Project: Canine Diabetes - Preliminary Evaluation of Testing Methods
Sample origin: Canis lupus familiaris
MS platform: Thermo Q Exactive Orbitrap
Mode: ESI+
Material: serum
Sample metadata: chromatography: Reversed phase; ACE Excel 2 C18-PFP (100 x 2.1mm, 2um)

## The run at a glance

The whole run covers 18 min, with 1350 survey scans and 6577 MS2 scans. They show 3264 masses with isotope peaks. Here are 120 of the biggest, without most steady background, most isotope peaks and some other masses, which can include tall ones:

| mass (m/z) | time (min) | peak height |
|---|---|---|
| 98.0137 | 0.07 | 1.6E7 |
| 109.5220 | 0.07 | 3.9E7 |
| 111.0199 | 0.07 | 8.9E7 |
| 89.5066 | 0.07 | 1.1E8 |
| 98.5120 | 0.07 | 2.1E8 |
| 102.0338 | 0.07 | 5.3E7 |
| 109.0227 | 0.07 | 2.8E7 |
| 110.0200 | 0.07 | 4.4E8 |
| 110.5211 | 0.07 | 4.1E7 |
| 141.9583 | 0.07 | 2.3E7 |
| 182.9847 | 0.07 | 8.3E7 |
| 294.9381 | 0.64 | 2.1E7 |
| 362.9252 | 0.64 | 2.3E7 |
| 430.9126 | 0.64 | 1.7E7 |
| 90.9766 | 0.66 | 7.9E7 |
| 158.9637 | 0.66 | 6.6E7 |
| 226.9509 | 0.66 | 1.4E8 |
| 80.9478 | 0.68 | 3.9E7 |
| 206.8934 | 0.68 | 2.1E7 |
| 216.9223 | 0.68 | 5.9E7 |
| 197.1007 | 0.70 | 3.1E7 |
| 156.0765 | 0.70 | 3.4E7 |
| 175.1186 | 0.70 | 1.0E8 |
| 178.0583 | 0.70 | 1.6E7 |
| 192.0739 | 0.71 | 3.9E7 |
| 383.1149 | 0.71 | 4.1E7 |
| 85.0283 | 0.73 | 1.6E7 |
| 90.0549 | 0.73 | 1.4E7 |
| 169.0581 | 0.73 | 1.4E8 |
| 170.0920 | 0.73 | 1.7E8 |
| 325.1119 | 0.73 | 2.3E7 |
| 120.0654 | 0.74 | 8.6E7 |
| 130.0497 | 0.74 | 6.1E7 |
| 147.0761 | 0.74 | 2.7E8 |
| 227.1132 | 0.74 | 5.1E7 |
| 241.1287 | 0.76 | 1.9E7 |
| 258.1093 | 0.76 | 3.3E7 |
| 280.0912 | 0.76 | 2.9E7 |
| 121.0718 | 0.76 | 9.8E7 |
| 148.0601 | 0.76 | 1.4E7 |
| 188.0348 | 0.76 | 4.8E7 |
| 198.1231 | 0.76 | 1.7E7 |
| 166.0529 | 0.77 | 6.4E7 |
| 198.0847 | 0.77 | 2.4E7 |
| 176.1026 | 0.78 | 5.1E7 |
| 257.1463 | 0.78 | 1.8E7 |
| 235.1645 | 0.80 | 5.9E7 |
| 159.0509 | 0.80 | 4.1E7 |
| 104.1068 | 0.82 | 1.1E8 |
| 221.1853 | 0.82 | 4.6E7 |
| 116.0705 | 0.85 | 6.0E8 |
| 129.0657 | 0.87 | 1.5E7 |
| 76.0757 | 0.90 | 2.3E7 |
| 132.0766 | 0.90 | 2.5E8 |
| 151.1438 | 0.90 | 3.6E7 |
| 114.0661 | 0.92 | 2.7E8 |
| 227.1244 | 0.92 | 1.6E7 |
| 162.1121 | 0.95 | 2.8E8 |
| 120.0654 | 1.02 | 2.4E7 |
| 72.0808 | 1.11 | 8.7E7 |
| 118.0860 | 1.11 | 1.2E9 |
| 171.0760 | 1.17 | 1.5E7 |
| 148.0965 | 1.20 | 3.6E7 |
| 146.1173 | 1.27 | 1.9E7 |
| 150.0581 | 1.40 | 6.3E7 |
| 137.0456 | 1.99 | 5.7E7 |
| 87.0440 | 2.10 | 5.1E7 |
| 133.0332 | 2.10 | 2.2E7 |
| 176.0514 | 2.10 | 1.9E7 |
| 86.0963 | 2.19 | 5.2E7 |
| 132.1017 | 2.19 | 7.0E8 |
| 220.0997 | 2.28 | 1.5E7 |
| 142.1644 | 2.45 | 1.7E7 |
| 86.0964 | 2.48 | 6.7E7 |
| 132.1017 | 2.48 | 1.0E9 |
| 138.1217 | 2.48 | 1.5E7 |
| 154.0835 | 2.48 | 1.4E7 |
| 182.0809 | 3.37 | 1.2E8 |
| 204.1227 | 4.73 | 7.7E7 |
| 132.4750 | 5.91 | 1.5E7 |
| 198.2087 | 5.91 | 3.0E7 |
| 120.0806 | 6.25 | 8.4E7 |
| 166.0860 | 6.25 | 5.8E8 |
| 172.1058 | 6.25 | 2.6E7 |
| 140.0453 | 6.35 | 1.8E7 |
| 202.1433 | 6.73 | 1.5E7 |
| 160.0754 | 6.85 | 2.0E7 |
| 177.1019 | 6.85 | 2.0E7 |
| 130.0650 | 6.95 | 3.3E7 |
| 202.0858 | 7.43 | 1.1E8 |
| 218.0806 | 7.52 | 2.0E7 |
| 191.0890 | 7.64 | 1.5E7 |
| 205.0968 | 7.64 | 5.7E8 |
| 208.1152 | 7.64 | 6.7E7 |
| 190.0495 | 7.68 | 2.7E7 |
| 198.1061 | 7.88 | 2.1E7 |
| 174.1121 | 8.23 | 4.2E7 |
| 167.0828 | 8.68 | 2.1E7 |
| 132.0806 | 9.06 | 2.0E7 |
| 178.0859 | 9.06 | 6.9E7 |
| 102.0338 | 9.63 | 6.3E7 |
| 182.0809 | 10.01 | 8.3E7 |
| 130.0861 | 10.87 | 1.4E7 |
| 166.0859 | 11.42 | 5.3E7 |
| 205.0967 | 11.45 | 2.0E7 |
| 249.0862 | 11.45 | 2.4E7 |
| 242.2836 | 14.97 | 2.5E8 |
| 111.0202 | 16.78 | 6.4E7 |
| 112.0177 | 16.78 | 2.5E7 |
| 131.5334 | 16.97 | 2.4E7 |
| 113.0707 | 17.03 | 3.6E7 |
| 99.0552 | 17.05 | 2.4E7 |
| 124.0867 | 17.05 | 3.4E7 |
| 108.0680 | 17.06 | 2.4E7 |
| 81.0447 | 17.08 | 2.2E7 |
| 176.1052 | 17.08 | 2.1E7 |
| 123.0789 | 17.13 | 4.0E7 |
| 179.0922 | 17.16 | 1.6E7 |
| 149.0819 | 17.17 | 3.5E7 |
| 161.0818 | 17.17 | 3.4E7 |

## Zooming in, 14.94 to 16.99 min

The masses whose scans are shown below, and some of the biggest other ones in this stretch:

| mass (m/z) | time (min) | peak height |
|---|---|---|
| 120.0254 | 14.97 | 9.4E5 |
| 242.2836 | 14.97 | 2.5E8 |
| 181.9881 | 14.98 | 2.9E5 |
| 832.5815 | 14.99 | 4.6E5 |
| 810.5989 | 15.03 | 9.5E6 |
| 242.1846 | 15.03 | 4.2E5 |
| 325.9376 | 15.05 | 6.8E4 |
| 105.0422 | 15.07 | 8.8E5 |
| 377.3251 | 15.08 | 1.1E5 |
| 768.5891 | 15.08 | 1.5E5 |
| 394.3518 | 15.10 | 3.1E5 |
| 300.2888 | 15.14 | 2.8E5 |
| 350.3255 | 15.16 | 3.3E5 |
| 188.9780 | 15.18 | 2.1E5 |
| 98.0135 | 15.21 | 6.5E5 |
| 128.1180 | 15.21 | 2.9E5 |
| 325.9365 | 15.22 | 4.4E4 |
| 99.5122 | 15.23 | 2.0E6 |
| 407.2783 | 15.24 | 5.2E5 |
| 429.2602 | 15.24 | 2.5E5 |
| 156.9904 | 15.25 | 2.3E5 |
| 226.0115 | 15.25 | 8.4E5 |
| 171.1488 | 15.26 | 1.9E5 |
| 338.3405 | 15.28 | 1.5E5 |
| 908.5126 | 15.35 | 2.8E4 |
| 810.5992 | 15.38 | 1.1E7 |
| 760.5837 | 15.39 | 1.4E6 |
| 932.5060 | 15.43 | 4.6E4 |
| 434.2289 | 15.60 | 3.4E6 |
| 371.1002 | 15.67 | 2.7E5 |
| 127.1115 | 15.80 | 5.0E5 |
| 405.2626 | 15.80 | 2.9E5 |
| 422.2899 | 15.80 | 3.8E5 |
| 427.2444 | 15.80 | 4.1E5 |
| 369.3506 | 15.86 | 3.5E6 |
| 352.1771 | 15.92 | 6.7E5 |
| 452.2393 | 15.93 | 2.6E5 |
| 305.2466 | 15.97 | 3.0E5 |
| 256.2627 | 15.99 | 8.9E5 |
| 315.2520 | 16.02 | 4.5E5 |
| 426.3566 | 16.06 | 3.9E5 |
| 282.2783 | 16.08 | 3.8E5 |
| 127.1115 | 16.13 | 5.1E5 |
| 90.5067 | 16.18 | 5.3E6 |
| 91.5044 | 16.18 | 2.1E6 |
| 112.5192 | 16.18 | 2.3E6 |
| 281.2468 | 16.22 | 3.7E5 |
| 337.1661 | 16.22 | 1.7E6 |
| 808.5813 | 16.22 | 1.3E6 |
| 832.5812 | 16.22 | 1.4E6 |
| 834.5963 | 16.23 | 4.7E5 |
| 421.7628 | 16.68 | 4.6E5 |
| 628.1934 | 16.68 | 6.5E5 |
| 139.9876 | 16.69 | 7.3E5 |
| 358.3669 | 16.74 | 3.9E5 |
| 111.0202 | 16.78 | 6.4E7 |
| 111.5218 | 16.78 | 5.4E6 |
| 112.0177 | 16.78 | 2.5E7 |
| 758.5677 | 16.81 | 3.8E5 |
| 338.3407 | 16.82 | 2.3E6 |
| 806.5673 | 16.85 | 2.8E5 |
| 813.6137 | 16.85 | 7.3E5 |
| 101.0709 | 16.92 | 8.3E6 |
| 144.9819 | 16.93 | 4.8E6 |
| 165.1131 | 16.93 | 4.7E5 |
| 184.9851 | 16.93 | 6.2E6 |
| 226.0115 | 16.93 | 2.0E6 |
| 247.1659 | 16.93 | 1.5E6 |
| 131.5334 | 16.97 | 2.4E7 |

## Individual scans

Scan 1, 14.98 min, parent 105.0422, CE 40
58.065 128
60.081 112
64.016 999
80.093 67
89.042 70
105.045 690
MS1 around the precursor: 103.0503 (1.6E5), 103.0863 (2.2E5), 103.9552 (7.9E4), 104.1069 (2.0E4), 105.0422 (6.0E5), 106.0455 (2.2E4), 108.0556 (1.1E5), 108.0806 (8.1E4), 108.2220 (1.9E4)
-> Formula: undetermined. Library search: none.

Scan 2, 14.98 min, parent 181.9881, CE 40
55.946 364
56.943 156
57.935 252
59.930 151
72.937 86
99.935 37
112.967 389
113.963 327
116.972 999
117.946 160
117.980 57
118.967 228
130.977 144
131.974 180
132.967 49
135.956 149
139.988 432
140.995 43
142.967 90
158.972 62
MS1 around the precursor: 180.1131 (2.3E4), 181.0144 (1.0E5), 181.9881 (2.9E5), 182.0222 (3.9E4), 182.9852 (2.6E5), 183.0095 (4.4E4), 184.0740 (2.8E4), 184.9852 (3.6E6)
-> Reads as inorganic or metal-containing ion.

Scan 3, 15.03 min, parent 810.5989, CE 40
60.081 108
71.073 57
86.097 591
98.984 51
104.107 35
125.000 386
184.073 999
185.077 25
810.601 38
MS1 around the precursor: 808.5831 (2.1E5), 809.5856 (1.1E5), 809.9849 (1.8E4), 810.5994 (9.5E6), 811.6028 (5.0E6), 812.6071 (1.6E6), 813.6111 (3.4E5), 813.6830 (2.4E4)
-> [M+H]+ of PC 38:4, C46H84NO8P (rule-based lipid annotation). Only the total of carbons and double bonds is known.
Assigned peaks: 810.601 precursor; 184.073 C5H15NO4P+; 125.000 C2H6O4P+; 98.984 H4O4P+; 86.097 C5H12N+; 60.081 C3H10N+

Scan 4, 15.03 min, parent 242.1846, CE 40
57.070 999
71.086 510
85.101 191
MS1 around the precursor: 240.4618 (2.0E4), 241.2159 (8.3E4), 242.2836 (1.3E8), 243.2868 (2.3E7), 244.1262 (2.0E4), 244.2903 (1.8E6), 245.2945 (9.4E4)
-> Formula: undetermined. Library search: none. The spectrum may be mixed.

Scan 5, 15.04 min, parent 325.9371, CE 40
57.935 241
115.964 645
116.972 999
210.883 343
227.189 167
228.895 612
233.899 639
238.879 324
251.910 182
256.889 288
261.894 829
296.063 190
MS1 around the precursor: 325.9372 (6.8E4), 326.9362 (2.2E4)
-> Reads as inorganic or metal-containing ion.

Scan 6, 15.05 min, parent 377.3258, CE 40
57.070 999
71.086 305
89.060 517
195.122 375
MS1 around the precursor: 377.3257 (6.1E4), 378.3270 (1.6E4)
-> Tentatively 2-[2-[2-(2-tridecoxyethoxy)ethoxy]ethoxy]ethanol, CCCCCCCCCCCCCOCCOCCOCCOCCO or a related isomer (C21H44O5, [M+H]+). Likely class: Organooxygen compounds.
Assigned peaks: 195.122 C8H19O5+; 71.086 C5H11+; 57.070 C4H9+

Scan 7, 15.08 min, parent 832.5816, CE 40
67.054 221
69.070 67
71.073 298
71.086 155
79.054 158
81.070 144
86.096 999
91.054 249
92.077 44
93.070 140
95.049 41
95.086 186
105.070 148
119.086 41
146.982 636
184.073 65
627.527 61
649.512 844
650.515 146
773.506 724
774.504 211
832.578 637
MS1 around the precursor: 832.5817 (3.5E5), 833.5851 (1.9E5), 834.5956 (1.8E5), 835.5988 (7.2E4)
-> Likely formula C46H84NO8P ([M+Na]+, ion C46H84NNaO8P+).
Assigned peaks: 832.578 precursor; 774.504 C42H74NNaO8P+ (loss of C4H10); 773.506 C43H75NaO8P+ (loss of C3H9N); 146.982 C2H5NaO4P+; 119.086 C9H11+; 105.070 C8H9+; 95.086 C7H11+; 95.049 C6H7O+; 93.070 C7H9+; 91.054 C7H7+; 86.096 C5H12N+; 81.070 C6H9+; 79.054 C6H7+; 71.086 C5H11+; 69.070 C5H9+; 67.054 C5H7+

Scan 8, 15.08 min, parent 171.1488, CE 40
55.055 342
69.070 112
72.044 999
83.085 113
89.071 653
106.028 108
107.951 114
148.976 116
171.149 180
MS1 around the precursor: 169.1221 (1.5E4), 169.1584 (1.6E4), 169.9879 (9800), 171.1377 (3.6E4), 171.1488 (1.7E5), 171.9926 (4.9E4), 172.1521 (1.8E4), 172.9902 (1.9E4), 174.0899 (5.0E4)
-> Likely formula C9H18N2O ([M+H]+, ion C9H19N2O+).
Assigned peaks: 171.149 precursor; 89.071 C3H9N2O+ (loss of C6H10); 83.085 C6H11+ (loss of C3H8N2O); 72.044 C3H6NO+ (loss of C6H13N); 69.070 C5H9+; 55.055 C4H7+
Ranked candidates for C9H18N2O [M+H]+: 3-Cyclohexyl-1,1-dimethylurea, CN(C)C(=O)NC1CCCCC1 (0.27); not listed (0.73)

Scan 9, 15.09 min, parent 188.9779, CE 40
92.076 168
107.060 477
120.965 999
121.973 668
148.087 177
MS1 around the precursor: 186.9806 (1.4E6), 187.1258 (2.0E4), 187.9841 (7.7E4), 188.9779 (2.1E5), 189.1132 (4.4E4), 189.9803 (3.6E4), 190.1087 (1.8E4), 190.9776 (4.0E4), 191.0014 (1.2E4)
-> Reads as inorganic or metal-containing ion. This scan alone may not settle the call.

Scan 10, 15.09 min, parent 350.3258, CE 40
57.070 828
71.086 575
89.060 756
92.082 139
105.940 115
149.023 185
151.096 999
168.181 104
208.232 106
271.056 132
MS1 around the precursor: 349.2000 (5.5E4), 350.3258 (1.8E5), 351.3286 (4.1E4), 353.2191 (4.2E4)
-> Tentatively 2-[2-(2-tridecoxyethoxy)ethoxy]ethanol, CCCCCCCCCCCCCOCCOCCOCCO or a related isomer (C19H40O4, [M+NH4]+).
Assigned peaks: 151.096 C6H15O4+; 71.086 C5H11+; 57.070 C4H9+
Ranked candidates for C19H40O4 [M+NH4]+: 2-[2-(2-tridecoxyethoxy)ethoxy]ethanol, CCCCCCCCCCCCCOCCOCCOCCO (0.28); 2-[2-[2-(11-methyldodecoxy)ethoxy]ethoxy]ethanol, CC(C)CCCCCCCCCCOCCOCCOCCO (0.06); not listed (0.66)

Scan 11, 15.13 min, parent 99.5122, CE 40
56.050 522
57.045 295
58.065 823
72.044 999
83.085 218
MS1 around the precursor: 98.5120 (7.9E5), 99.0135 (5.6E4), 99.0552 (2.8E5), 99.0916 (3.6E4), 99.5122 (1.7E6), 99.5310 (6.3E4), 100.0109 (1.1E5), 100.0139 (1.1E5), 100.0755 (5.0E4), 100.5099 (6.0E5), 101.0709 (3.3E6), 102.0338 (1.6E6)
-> Formula: undetermined. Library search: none.

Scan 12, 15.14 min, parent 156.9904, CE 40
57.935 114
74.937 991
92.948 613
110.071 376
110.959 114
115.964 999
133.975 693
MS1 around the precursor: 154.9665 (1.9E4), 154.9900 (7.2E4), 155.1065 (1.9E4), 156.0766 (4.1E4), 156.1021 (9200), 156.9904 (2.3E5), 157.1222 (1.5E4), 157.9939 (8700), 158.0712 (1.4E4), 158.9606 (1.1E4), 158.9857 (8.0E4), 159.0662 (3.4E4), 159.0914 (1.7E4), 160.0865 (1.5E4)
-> Reads as inorganic or metal-containing ion.

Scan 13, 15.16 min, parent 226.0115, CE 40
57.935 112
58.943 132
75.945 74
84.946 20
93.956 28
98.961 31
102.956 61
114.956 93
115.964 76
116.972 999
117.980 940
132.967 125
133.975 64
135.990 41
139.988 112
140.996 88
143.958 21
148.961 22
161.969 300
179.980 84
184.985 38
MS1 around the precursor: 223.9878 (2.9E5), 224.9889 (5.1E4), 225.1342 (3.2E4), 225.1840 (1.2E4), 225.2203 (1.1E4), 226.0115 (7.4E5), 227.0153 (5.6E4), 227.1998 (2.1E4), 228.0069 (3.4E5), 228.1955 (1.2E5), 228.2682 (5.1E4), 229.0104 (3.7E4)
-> Reads as inorganic or metal-containing ion.

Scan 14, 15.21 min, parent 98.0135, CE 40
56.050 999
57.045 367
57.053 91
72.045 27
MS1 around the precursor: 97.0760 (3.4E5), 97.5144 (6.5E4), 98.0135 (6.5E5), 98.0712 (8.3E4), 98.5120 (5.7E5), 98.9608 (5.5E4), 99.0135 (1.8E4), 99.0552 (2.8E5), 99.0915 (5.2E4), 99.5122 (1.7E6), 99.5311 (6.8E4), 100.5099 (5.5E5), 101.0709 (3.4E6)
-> Formula: undetermined. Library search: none. The spectrum may be mixed.

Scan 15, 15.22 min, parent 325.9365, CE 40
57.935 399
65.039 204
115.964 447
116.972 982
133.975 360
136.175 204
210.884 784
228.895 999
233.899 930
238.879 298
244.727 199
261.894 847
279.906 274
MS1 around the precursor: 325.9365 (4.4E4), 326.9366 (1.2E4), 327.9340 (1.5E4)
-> Reads as inorganic or metal-containing ion.

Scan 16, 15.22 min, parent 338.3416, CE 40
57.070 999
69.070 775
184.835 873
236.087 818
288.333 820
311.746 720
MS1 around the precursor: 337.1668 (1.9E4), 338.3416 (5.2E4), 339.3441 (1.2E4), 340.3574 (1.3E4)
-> Best ion formula, uncertain: C22H44NO+. Some main peaks are unassigned, so the spectrum may be mixed.

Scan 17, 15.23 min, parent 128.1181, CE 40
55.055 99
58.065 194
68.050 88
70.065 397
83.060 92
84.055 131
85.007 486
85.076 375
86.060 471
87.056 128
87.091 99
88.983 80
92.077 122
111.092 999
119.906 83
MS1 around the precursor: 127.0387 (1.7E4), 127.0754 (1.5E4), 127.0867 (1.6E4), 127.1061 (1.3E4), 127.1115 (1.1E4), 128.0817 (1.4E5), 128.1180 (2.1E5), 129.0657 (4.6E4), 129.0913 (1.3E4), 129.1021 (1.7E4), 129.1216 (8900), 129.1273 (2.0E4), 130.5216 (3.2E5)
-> Likely formula C6H13N3 ([M+H]+, ion C6H14N3+).
Assigned peaks: 111.092 C6H11N2+ (loss of NH3); 87.091 C4H11N2+ (loss of C2H3N); 85.076 C4H9N2+ (loss of C2H5N); 84.055 C3H6N3+ (loss of C3H8); 83.060 C4H7N2+ (loss of C2H7N); 70.065 C4H8N+ (loss of C2H6N2); 68.050 C4H6N+ (loss of C2H8N2); 58.065 C3H8N+ (loss of C3H6N2); 55.055 C4H7+ (loss of C2H7N3)
Ranked candidates for C6H13N3 [M+H]+: 2-(2-methyl-4,5-dihydroimidazol-1-yl)ethanamine, CC1=NCCN1CCN (0.22); (2-methyl-1,4,5,6-tetrahydropyrimidin-6-yl)methanamine, CC1=NCCC(CN)N1 (0.06); 2,6-dimethyl-1,4,5,6-tetrahydropyrimidin-4-amine, CC1=NC(N)CC(C)N1 (0.04); not listed (0.68)

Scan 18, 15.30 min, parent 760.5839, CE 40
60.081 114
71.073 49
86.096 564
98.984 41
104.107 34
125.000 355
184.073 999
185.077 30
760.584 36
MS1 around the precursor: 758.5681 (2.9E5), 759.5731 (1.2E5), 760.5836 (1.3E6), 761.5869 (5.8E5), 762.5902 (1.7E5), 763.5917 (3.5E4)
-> phosphatidylcholine; PC 34:1; C42H82NO8P; [M+H]+. Sum composition; the individual chains are not resolved.
Assigned peaks: 760.584 precursor; 184.073 C5H15NO4P+; 125.000 C2H6O4P+; 98.984 H4O4P+; 86.096 C5H12N+; 60.081 C3H10N+

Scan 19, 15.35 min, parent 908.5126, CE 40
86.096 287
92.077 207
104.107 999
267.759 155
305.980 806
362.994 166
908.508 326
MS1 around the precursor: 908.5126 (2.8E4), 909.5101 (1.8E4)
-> Formula: undetermined. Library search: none.

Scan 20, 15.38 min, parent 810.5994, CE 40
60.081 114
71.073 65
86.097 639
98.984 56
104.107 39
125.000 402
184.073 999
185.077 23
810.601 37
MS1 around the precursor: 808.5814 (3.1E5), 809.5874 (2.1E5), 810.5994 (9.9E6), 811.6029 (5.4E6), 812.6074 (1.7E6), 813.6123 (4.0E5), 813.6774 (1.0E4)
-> [M+H]+ of PC 38:4, C46H84NO8P (rule-based lipid annotation).
Assigned peaks: 810.601 precursor; 184.073 C5H15NO4P+; 125.000 C2H6O4P+; 98.984 H4O4P+; 86.097 C5H12N+; 60.081 C3H10N+

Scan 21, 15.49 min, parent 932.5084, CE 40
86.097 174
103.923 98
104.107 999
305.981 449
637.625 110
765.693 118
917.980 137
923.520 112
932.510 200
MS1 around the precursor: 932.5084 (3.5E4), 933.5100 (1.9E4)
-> Formula: undetermined. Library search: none.

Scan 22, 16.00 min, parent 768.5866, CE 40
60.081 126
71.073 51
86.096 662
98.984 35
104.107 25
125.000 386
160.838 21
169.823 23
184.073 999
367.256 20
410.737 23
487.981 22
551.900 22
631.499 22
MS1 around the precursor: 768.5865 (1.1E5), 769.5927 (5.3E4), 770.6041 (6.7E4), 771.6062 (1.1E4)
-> Level 3: PC O-36:4 | C44H82NO7P | [M+H]+.
Assigned peaks: 184.073 C5H15NO4P+; 125.000 C2H6O4P+; 86.096 C5H12N+; 60.081 C3H10N+

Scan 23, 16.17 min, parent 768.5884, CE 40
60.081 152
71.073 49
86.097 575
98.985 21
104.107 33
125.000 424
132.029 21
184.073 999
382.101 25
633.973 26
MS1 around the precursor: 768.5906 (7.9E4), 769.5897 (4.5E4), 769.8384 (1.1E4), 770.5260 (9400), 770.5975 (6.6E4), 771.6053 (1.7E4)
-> Level 3: PC O-36:4 | C44H82NO7P | [M+H]+. Sum composition; the individual chains are not resolved.
Assigned peaks: 184.073 C5H15NO4P+; 125.000 C2H6O4P+; 86.097 C5H12N+; 60.081 C3H10N+

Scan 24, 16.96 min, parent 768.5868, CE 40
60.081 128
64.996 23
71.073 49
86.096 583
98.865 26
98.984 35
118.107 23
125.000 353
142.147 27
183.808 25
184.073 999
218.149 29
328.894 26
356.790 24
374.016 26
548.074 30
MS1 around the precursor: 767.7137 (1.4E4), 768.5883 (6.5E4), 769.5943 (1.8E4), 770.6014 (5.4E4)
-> Level 3: PC O-36:4 | C44H82NO7P | [M+H]+.
Assigned peaks: 184.073 C5H15NO4P+; 125.000 C2H6O4P+; 86.096 C5H12N+; 60.081 C3H10N+

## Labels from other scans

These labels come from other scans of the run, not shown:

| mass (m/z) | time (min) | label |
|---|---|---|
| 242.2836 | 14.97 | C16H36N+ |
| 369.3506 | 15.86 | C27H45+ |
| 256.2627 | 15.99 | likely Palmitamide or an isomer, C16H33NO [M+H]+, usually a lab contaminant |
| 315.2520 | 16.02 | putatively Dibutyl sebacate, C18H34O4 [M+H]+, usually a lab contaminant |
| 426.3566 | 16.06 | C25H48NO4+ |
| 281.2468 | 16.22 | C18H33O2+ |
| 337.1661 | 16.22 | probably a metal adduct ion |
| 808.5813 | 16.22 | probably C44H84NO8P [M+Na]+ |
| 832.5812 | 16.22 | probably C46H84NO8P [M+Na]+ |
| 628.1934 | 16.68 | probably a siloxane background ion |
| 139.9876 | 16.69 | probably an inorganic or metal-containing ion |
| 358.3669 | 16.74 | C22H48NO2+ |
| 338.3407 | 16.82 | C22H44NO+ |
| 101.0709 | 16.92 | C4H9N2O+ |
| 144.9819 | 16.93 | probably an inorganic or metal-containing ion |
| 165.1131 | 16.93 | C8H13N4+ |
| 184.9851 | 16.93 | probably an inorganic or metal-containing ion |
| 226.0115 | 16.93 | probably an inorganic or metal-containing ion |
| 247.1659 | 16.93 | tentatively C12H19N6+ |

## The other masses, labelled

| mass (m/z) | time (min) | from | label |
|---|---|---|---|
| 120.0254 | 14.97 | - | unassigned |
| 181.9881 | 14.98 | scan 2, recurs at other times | probably an inorganic or metal-containing ion (perhaps background, or a peak's tail) |
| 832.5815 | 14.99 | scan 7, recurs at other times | probably C46H84NO8P [M+Na]+ (perhaps background, or a peak's tail) |
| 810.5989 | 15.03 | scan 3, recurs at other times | PC 38:4, C46H84NO8P [M+H]+ (perhaps background, or a peak's tail) |
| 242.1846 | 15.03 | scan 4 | unassigned |
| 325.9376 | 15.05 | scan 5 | probably an inorganic or metal-containing ion |
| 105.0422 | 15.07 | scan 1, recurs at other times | unassigned (perhaps background, or a peak's tail) |
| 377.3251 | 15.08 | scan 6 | tentatively 2-[2-[2-(2-tridecoxyethoxy)ethoxy]ethoxy]ethanol or an isomer, C21H44O5 [M+H]+, usually a lab contaminant |
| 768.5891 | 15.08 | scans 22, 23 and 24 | PC O-36:4, C44H82NO7P [M+H]+ |
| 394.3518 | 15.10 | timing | probably [M+NH4]+ of the molecule that gives 377.3251 (C21H44O5), usually a lab contaminant |
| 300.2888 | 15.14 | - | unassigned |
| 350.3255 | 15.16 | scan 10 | tentatively 2-[2-(2-tridecoxyethoxy)ethoxy]ethanol or an isomer, C19H40O4 [M+NH4]+, usually a lab contaminant |
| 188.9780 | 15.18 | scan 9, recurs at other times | probably an inorganic or metal-containing ion (perhaps background, or a peak's tail) |
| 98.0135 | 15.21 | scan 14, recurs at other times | unassigned (perhaps background, or a peak's tail) |
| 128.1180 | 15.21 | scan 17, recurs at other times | probably C6H13N3 [M+H]+ (perhaps background, or a peak's tail) |
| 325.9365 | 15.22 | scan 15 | probably an inorganic or metal-containing ion |
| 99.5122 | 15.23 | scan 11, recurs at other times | unassigned (perhaps background, or a peak's tail) |
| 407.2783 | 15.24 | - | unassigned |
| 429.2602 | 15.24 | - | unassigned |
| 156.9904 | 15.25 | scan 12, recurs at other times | probably an inorganic or metal-containing ion (perhaps background, or a peak's tail) |
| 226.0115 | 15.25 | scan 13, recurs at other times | probably an inorganic or metal-containing ion (perhaps background, or a peak's tail) |
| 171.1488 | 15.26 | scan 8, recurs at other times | probably C9H18N2O [M+H]+ (perhaps background, or a peak's tail) |
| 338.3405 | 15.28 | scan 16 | tentatively C22H44NO+ (the spectrum may be mixed) |
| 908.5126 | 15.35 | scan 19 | unassigned |
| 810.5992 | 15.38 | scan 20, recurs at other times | PC 38:4, C46H84NO8P [M+H]+ (perhaps background, or a peak's tail) |
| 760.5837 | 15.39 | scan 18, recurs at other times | PC 34:1, C42H82NO8P [M+H]+ (perhaps background, or a peak's tail) |
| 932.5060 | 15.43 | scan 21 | unassigned |
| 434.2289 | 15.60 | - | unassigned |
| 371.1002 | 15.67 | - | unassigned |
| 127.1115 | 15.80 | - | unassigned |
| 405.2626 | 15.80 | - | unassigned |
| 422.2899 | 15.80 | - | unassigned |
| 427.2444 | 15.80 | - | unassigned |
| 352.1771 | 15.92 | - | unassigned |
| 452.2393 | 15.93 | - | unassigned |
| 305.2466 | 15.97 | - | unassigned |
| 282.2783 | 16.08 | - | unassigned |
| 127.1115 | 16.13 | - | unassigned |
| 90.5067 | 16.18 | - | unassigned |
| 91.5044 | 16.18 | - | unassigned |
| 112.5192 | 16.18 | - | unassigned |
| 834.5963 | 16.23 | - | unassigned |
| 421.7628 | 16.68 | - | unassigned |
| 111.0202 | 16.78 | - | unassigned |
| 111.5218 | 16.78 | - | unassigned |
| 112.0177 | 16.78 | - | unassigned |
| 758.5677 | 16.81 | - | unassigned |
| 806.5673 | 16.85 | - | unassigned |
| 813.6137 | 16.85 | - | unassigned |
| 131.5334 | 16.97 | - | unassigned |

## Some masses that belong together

- At 15.08 min, 2 masses probably come from one molecule, tentatively 2-[2-[2-(2-tridecoxyethoxy)ethoxy]ethoxy]ethanol or an isomer (C21H44O5), usually a lab contaminant: 377.3251 [M+H]+ and 394.3518 [M+NH4]+.